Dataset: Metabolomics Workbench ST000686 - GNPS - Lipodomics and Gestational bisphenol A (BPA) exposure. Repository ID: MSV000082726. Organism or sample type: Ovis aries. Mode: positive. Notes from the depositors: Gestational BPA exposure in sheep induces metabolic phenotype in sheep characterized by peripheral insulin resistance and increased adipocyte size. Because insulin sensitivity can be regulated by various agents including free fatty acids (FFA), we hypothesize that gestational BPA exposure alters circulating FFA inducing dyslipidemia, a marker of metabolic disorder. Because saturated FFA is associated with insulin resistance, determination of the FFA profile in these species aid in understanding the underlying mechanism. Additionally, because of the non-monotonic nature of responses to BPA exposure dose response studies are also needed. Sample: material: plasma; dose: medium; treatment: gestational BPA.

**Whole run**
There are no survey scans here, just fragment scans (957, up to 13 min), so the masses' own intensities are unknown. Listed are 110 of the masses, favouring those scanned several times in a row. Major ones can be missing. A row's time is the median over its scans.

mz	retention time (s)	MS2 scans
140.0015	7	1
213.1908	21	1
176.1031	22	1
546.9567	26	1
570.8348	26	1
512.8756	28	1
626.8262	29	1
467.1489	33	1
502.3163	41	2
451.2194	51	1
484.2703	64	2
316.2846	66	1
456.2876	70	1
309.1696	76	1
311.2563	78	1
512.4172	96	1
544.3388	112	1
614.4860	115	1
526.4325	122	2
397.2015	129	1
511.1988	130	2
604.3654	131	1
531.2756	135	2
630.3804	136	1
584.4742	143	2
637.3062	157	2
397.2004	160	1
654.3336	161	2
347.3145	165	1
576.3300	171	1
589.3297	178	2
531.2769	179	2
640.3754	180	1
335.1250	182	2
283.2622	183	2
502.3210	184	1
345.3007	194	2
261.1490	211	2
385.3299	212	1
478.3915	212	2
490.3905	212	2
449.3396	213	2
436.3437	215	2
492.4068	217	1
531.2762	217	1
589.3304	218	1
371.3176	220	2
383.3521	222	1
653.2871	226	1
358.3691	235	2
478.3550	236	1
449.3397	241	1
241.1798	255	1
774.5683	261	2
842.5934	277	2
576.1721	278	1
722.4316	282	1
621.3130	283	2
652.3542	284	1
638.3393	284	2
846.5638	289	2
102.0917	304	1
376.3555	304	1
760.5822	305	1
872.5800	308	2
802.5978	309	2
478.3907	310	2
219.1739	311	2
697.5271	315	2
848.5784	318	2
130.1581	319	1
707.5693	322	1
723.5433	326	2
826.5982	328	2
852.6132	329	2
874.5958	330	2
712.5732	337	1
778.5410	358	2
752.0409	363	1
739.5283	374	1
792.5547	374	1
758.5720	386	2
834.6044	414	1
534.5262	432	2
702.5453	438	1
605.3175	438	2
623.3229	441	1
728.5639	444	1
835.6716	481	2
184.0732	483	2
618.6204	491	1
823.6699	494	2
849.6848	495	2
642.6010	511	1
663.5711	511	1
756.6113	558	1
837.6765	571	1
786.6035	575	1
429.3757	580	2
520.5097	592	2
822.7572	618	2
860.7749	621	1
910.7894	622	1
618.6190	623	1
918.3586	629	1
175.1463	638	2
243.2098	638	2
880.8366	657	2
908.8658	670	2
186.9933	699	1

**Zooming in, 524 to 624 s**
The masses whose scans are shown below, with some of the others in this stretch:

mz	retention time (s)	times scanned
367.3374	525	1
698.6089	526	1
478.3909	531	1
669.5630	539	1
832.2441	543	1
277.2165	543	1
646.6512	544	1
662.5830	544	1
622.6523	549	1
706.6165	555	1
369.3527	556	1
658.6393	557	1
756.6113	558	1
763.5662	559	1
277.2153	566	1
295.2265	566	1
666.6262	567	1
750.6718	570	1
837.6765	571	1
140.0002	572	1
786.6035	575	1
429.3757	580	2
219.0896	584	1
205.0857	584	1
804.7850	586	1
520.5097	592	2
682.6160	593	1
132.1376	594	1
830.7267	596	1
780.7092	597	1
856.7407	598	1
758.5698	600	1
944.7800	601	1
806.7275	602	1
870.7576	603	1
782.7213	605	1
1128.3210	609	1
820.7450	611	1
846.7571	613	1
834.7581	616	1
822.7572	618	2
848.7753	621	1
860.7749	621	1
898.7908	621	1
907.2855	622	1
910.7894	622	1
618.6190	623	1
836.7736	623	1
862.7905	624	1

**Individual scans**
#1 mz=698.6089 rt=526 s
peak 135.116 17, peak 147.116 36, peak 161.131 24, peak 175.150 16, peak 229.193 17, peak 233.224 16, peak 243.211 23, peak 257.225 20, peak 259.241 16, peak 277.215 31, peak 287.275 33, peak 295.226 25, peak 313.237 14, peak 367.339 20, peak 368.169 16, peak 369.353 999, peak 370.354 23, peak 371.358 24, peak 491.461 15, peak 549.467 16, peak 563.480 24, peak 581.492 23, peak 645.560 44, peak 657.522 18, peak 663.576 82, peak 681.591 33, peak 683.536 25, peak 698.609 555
Ion C45H80NO4+, likely [M+NH4]+ of C45H76O4; structure open. Confidence 0.96. Likely class: Steroids and steroid derivatives.
Annotated peaks: 369.353: C27H45+; 645.560: C45H73O2+ loss of 2 H2O + NH3; 663.576: C45H75O3+ loss of H2O + NH3; 698.609: C45H80NO4+ (precursor)

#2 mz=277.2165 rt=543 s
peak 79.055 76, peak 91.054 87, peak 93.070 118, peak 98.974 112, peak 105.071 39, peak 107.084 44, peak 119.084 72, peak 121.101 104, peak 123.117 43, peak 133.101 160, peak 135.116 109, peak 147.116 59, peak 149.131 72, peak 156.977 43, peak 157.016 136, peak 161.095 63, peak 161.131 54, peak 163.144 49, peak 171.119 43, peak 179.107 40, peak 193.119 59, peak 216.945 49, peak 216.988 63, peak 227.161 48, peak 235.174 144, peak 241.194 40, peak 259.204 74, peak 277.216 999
Ion formula C18H29O2+; adduct and structure open. Confidence 0.99.
Annotated peaks: 79.055: C6H7+; 91.054: C7H7+; 93.070: C7H9+; 105.071: C8H9+; 107.084: C8H11+; 119.084: C9H11+; 121.101: C9H13+; 123.117: C9H15+; 133.101: C10H13+; 135.116: C10H15+; 147.116: C11H15+; 161.095: C11H13O+; 161.131: C12H17+; 179.107: C11H15O2+ loss of C7H14; 241.194: C18H25+ loss of 2 H2O; 259.204: C18H27O+ loss of H2O; 277.216: C18H29O2+ (precursor)

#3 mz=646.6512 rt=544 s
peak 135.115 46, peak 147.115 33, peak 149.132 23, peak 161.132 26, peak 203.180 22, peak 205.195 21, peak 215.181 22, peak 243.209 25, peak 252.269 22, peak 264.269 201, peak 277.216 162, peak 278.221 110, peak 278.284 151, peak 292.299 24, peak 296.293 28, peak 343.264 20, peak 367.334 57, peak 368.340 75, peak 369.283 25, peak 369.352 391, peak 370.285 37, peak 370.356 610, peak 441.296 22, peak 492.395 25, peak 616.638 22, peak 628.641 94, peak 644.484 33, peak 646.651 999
ceramide; Cer 43:1;O2; C43H85NO3; [M+H-H2O]+. Only the total of carbons and double bonds is known.
Annotated peaks: 161.132: C12H17+; 243.209: C18H27+; 264.269: C18H34N+; 277.216: C18H29O2+; 278.284: C19H36N+; 292.299: C20H38N+; 296.293: C19H38NO+; 628.641: C43H82NO+ loss of H2O; 646.651: C43H84NO2+ (precursor)

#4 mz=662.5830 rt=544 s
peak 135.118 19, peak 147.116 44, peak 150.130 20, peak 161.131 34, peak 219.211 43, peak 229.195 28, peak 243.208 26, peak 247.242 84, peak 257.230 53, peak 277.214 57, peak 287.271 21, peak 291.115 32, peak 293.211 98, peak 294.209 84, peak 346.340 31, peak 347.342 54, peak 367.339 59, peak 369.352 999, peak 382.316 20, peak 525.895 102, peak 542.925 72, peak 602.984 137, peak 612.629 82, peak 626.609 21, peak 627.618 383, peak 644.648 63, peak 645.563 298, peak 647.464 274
Tentatively the lipid CE 18:4 (C45H72O2, [M+NH4]+). Confidence 0.58.
Annotated peaks: 147.116: C11H15+; 219.211: C16H27+; 247.242: C18H31+; 277.214: C18H29O2+; 369.352: C27H45+; 645.563: C45H73O2+ loss of NH3

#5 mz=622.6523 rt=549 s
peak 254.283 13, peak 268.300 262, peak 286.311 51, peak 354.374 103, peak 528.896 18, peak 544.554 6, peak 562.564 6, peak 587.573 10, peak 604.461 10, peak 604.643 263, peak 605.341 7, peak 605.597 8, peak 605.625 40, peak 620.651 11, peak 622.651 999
Ion C41H84NO2+, likely [M+H]+ of C41H83NO2; structure open. Confidence 0.97.
Annotated peaks: 254.283: C17H36N+; 268.300: C18H38N+; 286.311: C18H40NO+; 354.374: C23H48NO+; 604.643: C41H82NO+ loss of H2O; 605.625: C41H81O2+ loss of NH3; 622.651: C41H84NO2+ (precursor)
Possible structures for C41H83NO2 [M+H]+ (probability): CCCCCCCCCCCCCCCCCCCCCCC(=O)NC(C)C(O)CCCCCCCCCCCCCCC (in silico): 0.19; something else: 0.81

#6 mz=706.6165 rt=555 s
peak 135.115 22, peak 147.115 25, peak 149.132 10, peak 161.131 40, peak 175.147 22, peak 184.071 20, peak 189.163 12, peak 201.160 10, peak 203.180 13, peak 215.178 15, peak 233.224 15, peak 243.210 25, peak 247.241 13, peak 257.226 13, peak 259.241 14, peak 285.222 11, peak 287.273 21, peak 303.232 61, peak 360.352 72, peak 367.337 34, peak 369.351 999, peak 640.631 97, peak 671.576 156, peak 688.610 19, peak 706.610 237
Lipid CE 20:4;O (C47H76O3, [M+NH4]+); chains and positions are not fixed. Confidence 0.96.
Annotated peaks: 303.232: C20H31O2+; 369.351: C27H45+; 671.576: C47H75O2+ loss of H2O + NH3; 706.610: C47H80NO3+ (precursor)

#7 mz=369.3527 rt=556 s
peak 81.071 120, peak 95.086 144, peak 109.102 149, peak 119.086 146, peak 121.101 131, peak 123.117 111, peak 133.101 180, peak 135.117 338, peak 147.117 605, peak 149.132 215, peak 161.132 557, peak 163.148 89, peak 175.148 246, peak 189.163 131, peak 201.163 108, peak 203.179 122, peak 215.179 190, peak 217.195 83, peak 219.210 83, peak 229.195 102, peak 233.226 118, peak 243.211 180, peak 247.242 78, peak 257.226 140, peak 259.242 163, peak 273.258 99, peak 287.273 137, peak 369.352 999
Ion formula C27H45+; adduct and structure open. Confidence 1.00. Likely class: Steroids and steroid derivatives. May be an in-source fragment.
Annotated peaks: 95.086: C7H11+; 109.102: C8H13+; 119.086: C9H11+; 121.101: C9H13+; 123.117: C9H15+; 133.101: C10H13+; 135.117: C10H15+; 147.117: C11H15+; 149.132: C11H17+; 161.132: C12H17+; 163.148: C12H19+; 175.148: C13H19+; 189.163: C14H21+; 201.163: C15H21+; 203.179: C15H23+; 215.179: C16H23+; 217.195: C16H25+; 219.210: C16H27+; 229.195: C17H25+; 233.226: C17H29+; 243.211: C18H27+; 247.242: C18H31+; 257.226: C19H29+; 259.242: C19H31+; 273.258: C20H33+ loss of C7H12; 287.273: C21H35+ loss of C6H10; 369.352: C27H45+ (precursor)

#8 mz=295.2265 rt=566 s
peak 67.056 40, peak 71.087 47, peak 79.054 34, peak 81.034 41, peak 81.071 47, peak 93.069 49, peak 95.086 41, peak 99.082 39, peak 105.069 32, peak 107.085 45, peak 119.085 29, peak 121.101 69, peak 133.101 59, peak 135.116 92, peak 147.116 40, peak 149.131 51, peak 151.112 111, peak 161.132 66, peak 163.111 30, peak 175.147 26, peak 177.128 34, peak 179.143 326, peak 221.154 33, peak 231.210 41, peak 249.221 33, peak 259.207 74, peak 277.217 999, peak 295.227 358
Ion C18H31O3+, likely [M+H]+ of C18H30O3; structure open. Confidence 0.93.
Annotated peaks: 71.087: C5H11+; 81.034: C5H5O+; 81.071: C6H9+; 93.069: C7H9+; 95.086: C7H11+; 107.085: C8H11+; 121.101: C9H13+; 133.101: C10H13+; 135.116: C10H15+; 147.116: C11H15+; 151.112: C10H15O+; 161.132: C12H17+; 179.143: C12H19O+; 231.210: C17H27+ loss of CH2O2 + H2O; 259.207: C18H27O+ loss of 2 H2O; 277.217: C18H29O2+ loss of H2O; 295.227: C18H31O3+ (precursor)

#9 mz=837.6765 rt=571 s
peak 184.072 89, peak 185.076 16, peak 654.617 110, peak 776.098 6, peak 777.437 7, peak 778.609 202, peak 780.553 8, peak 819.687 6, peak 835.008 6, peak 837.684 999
Probably SM 42:1;O2, C47H95N2O6P, as [M+Na]+. Confidence 0.78.
Annotated peaks: 778.609: C44H86NNaO6P+ loss of C3H9N; 837.684: C47H95N2NaO6P+ (precursor)

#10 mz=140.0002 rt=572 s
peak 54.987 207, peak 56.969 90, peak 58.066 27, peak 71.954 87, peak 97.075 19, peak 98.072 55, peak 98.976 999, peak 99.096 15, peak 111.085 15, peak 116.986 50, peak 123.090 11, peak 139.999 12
Likely inorganic or metal-containing ion. Confidence 0.80.

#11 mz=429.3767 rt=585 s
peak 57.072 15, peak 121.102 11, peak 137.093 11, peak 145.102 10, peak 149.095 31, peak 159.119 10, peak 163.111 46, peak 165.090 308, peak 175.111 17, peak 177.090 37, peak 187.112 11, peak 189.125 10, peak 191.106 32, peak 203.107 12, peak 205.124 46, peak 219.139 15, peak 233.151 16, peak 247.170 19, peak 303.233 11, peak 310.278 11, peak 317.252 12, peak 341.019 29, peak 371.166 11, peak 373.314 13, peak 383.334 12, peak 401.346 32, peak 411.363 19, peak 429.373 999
Ion formula C29H49O2+; adduct and structure open. Confidence 0.98. Likely class: Prenol lipids.
Annotated peaks: 149.095: C10H13O+; 163.111: C11H15O+; 165.090: C10H13O2+; 175.111: C12H15O+; 177.090: C11H13O2+; 191.106: C12H15O2+; 203.107: C13H15O2+; 219.139: C14H19O2+; 247.170: C16H23O2+; 411.363: C29H47O+ loss of H2O; 429.373: C29H49O2+ (precursor)
Possible structures for C29H48O2 [M+H]+ (probability): Cc1c(C)c2c(c(C)c1O)CCC(C)(C=CCC(C)CCCC(C)CCCC(C)C)O2: 0.26; something else: 0.74

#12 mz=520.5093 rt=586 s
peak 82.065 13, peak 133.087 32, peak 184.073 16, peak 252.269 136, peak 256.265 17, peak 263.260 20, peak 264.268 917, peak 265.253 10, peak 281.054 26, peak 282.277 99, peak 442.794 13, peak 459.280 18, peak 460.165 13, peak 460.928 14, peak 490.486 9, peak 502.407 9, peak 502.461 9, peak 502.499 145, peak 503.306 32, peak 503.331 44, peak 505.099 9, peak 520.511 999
Level 3: Cer 18:1;O2/16:0 | C34H67NO3 | [M+H-H2O]+. Double-bond positions are not determined.
Annotated peaks: 252.269: C17H34N+; 264.268: C18H34N+; 282.277: C18H36NO+; 502.499: C34H64NO+ loss of H2O; 520.511: C34H66NO2+ (precursor)

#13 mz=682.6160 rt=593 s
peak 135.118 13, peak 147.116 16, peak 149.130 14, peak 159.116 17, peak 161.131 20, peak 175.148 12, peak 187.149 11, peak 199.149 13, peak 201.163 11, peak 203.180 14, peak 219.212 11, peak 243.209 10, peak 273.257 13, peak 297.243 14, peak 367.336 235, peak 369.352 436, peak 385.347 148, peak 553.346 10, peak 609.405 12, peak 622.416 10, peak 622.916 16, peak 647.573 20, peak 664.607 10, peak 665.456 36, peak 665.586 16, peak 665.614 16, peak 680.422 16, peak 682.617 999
Lipid CE 18:2;O (C45H76O3, [M+NH4]+); chains and positions are not fixed. Confidence 0.91.
Annotated peaks: 161.131: C12H17+; 367.336: C27H43+; 369.352: C27H45+; 385.347: C27H45O+; 647.573: C45H75O2+ loss of H2O + NH3; 682.617: C45H80NO3+ (precursor)

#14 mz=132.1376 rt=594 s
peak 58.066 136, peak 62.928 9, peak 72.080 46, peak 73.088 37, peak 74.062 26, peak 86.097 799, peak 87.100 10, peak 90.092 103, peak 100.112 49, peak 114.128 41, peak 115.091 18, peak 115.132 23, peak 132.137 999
Ion C7H18NO+, likely [M+H]+ of C7H17NO; structure open. Confidence 0.91. Likely class: Organonitrogen compounds.
Annotated peaks: 58.066: C3H8N+ loss of C4H10O; 72.080: C4H10N+ loss of C3H8O; 86.097: C5H12N+ loss of C2H6O; 90.092: C4H12NO+ loss of C3H6; 100.112: C6H14N+ loss of CH4O; 114.128: C7H16N+ loss of H2O; 132.137: C7H18NO+ (precursor)

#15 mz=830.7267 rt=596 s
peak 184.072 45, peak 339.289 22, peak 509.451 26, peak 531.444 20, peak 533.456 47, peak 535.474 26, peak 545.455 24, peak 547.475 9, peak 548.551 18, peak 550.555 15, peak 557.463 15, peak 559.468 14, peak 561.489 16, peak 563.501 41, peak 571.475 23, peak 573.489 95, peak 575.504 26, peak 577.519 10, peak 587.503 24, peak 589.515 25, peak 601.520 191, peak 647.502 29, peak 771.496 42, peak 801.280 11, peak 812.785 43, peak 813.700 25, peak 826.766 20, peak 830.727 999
Tentative composition C52H96NO6+.
Annotated peaks: 339.289: C21H39O3+; 531.444: C34H59O4+; 533.456: C34H61O4+; 535.474: C34H63O4+; 545.455: C35H61O4+; 547.475: C35H63O4+; 550.555: C36H72NO2+; 559.468: C36H63O4+; 561.489: C36H65O4+; 563.501: C36H67O4+; 571.475: C37H63O4+; 573.489: C37H65O4+; 575.504: C37H67O4+; 577.519: C37H69O4+; 587.503: C38H67O4+; 589.515: C38H69O4+; 601.520: C39H69O4+; 813.700: C52H93O6+ loss of NH3; 830.727: C52H96NO6+ (precursor)

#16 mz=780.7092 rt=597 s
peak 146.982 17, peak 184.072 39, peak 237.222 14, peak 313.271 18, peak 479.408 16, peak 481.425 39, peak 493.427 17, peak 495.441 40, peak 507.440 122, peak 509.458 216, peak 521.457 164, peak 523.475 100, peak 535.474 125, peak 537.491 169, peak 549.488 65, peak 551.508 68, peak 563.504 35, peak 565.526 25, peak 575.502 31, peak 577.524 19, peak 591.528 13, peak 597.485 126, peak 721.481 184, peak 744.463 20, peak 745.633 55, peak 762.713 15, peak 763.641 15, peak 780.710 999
Level 3: TG 45:1 | C48H90O6 | [M+NH4]+.
Annotated peaks: 237.222: C16H29O+; 313.271: C19H37O3+; 479.408: C30H55O4+; 481.425: C30H57O4+; 493.427: C31H57O4+; 495.441: C31H59O4+; 507.440: C32H59O4+; 509.458: C32H61O4+; 521.457: C33H61O4+; 523.475: C33H63O4+; 535.474: C34H63O4+; 537.491: C34H65O4+; 549.488: C35H65O4+; 563.504: C36H67O4+; 577.524: C37H69O4+; 780.710: C48H94NO6+ (precursor)

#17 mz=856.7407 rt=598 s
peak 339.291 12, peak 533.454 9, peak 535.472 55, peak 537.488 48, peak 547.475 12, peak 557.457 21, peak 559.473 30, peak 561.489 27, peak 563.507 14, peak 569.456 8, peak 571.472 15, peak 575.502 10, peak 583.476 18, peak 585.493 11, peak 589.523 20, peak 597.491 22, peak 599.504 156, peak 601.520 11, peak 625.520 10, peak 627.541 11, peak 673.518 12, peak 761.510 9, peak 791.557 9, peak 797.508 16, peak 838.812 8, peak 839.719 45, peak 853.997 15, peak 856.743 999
[M+NH4]+ of TG 51:5, C54H94O6 (rule-based lipid annotation).
Annotated peaks: 339.291: C21H39O3+; 533.454: C34H61O4+; 535.472: C34H63O4+; 537.488: C34H65O4+; 547.475: C35H63O4+; 557.457: C36H61O4+; 559.473: C36H63O4+; 561.489: C36H65O4+; 569.456: C37H61O4+; 571.472: C37H63O4+; 575.502: C37H67O4+; 583.476: C38H63O4+; 589.523: C38H69O4+; 597.491: C39H65O4+; 599.504: C39H67O4+; 601.520: C39H69O4+; 625.520: C41H69O4+; 839.719: C54H95O6+ loss of NH3; 856.743: C54H98NO6+ (precursor)

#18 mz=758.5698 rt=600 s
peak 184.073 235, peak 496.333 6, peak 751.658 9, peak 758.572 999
Ion C42H81NO8P+, likely [M+H]+ of C42H80NO8P; structure open. Confidence 0.92.
Annotated peaks: 184.073: C5H15NO4P+; 758.572: C42H81NO8P+ (precursor)

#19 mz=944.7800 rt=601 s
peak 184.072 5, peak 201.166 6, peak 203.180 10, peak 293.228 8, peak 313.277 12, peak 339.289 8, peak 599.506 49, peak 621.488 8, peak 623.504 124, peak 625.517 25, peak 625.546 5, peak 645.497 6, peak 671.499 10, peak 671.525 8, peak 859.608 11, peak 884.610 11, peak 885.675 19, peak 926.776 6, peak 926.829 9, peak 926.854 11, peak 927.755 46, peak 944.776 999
Tentative composition C61H102NO6+. A better scan would help confirm this. Confidence 0.82.
Annotated peaks: 203.180: C15H23+; 293.228: C22H29+; 339.289: C21H39O3+; 621.488: C41H65O4+; 623.504: C41H67O4+; 625.517: C41H69O4+; 671.499: C45H67O4+; 671.525: C42H71O6+; 944.776: C61H102NO6+ (precursor)

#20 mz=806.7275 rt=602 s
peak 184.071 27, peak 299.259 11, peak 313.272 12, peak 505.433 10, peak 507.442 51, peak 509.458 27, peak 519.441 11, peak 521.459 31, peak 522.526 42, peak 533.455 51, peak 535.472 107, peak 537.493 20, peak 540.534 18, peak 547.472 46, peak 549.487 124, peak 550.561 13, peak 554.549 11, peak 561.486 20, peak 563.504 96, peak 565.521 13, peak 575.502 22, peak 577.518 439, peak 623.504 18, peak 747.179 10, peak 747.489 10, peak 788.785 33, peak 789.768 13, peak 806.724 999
Level 3: TG 47:2 | C50H92O6 | [M+NH4]+.
Annotated peaks: 507.442: C32H59O4+; 509.458: C32H61O4+; 521.459: C33H61O4+; 522.526: C34H68NO2+; 533.455: C34H61O4+; 535.472: C34H63O4+; 540.534: C34H70NO3+; 547.472: C35H63O4+; 549.487: C35H65O4+; 561.486: C36H65O4+; 563.504: C36H67O4+; 575.502: C37H67O4+; 577.518: C37H69O4+; 806.724: C50H96NO6+ (precursor)

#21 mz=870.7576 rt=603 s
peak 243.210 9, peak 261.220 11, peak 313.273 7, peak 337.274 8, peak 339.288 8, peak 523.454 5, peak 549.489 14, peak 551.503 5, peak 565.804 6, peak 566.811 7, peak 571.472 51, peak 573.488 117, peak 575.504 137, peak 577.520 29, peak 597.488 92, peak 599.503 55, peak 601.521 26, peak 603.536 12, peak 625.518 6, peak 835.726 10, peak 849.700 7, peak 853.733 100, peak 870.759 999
triacylglycerol; TG 52:5; C55H96O6; [M+NH4]+. Only the total of carbons and double bonds is known.
Annotated peaks: 243.210: C18H27+; 261.220: C18H29O+; 313.273: C19H37O3+; 337.274: C21H37O3+; 339.288: C21H39O3+; 549.489: C35H65O4+; 571.472: C37H63O4+; 573.488: C37H65O4+; 575.504: C37H67O4+; 577.520: C37H69O4+; 597.488: C39H65O4+; 599.503: C39H67O4+; 601.521: C39H69O4+; 603.536: C39H71O4+; 625.518: C41H69O4+; 853.733: C55H97O6+ loss of NH3; 870.759: C55H100NO6+ (precursor)

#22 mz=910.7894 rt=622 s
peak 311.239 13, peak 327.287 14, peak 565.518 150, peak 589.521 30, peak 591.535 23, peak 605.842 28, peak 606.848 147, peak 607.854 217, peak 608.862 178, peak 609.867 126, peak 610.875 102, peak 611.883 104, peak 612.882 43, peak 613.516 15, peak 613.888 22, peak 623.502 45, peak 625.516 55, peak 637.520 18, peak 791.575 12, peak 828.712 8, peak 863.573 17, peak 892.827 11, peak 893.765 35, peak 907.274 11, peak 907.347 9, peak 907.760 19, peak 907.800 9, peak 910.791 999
triacylglycerol; TG 55:6; C58H100O6; [M+NH4]+. Only the total of carbons and double bonds is known.
Annotated peaks: 311.239: C22H31O+; 327.287: C20H39O3+; 565.518: C36H69O4+; 589.521: C38H69O4+; 591.535: C38H71O4+; 613.516: C40H69O4+; 623.502: C41H67O4+; 625.516: C41H69O4+; 637.520: C42H69O4+; 893.765: C58H101O6+ loss of NH3; 910.791: C58H104NO6+ (precursor)

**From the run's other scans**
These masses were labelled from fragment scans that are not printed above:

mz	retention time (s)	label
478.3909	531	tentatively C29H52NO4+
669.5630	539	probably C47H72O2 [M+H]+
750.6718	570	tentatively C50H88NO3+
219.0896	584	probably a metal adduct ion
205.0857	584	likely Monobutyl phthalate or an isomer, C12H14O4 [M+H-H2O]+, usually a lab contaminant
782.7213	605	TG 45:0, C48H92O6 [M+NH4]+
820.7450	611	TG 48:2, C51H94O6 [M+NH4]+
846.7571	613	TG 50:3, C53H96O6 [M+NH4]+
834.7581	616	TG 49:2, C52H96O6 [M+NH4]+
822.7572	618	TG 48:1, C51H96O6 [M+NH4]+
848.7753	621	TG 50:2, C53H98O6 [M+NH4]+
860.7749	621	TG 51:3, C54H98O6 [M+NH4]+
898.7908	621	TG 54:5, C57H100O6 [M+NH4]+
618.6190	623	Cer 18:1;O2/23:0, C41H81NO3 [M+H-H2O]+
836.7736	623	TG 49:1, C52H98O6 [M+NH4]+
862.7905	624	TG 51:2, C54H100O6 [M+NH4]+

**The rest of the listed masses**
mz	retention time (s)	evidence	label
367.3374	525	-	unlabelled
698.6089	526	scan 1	probably C45H76O4 [M+NH4]+
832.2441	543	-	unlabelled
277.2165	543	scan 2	C18H29O2+
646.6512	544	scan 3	Cer 43:1;O2, C43H85NO3 [M+H-H2O]+
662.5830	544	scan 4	tentatively CE 18:4, C45H72O2 [M+NH4]+
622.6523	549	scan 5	probably C41H83NO2 [M+H]+
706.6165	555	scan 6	CE 20:4;O, C47H76O3 [M+NH4]+
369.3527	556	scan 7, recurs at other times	C27H45+ (perhaps background, or a peak's tail)
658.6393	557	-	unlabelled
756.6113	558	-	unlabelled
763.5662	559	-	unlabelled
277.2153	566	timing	probably [M+H-H2O]+ of the molecule that gives 295.2265 (C18H30O3)
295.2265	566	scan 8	probably C18H30O3 [M+H]+
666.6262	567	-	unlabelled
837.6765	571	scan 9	likely SM 42:1;O2, C47H95N2O6P [M+Na]+
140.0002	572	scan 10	probably an inorganic or metal-containing ion
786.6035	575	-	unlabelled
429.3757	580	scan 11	C29H49O2+
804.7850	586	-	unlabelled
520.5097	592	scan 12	Cer 18:1;O2/16:0, C34H67NO3 [M+H-H2O]+
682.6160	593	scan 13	CE 18:2;O, C45H76O3 [M+NH4]+
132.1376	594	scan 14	probably C7H17NO [M+H]+
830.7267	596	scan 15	tentatively C52H96NO6+
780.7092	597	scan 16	TG 45:1, C48H90O6 [M+NH4]+
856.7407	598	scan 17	TG 51:5, C54H94O6 [M+NH4]+
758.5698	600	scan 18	probably C42H80NO8P [M+H]+
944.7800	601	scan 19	tentatively C61H102NO6+
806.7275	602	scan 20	TG 47:2, C50H92O6 [M+NH4]+
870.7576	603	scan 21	TG 52:5, C55H96O6 [M+NH4]+
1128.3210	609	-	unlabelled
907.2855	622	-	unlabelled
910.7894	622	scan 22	TG 55:6, C58H100O6 [M+NH4]+

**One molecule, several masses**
- At 566 s, 2 masses probably come from one molecule, C18H30O3: 295.2265 [M+H]+ and 277.2153 [M+H-H2O]+.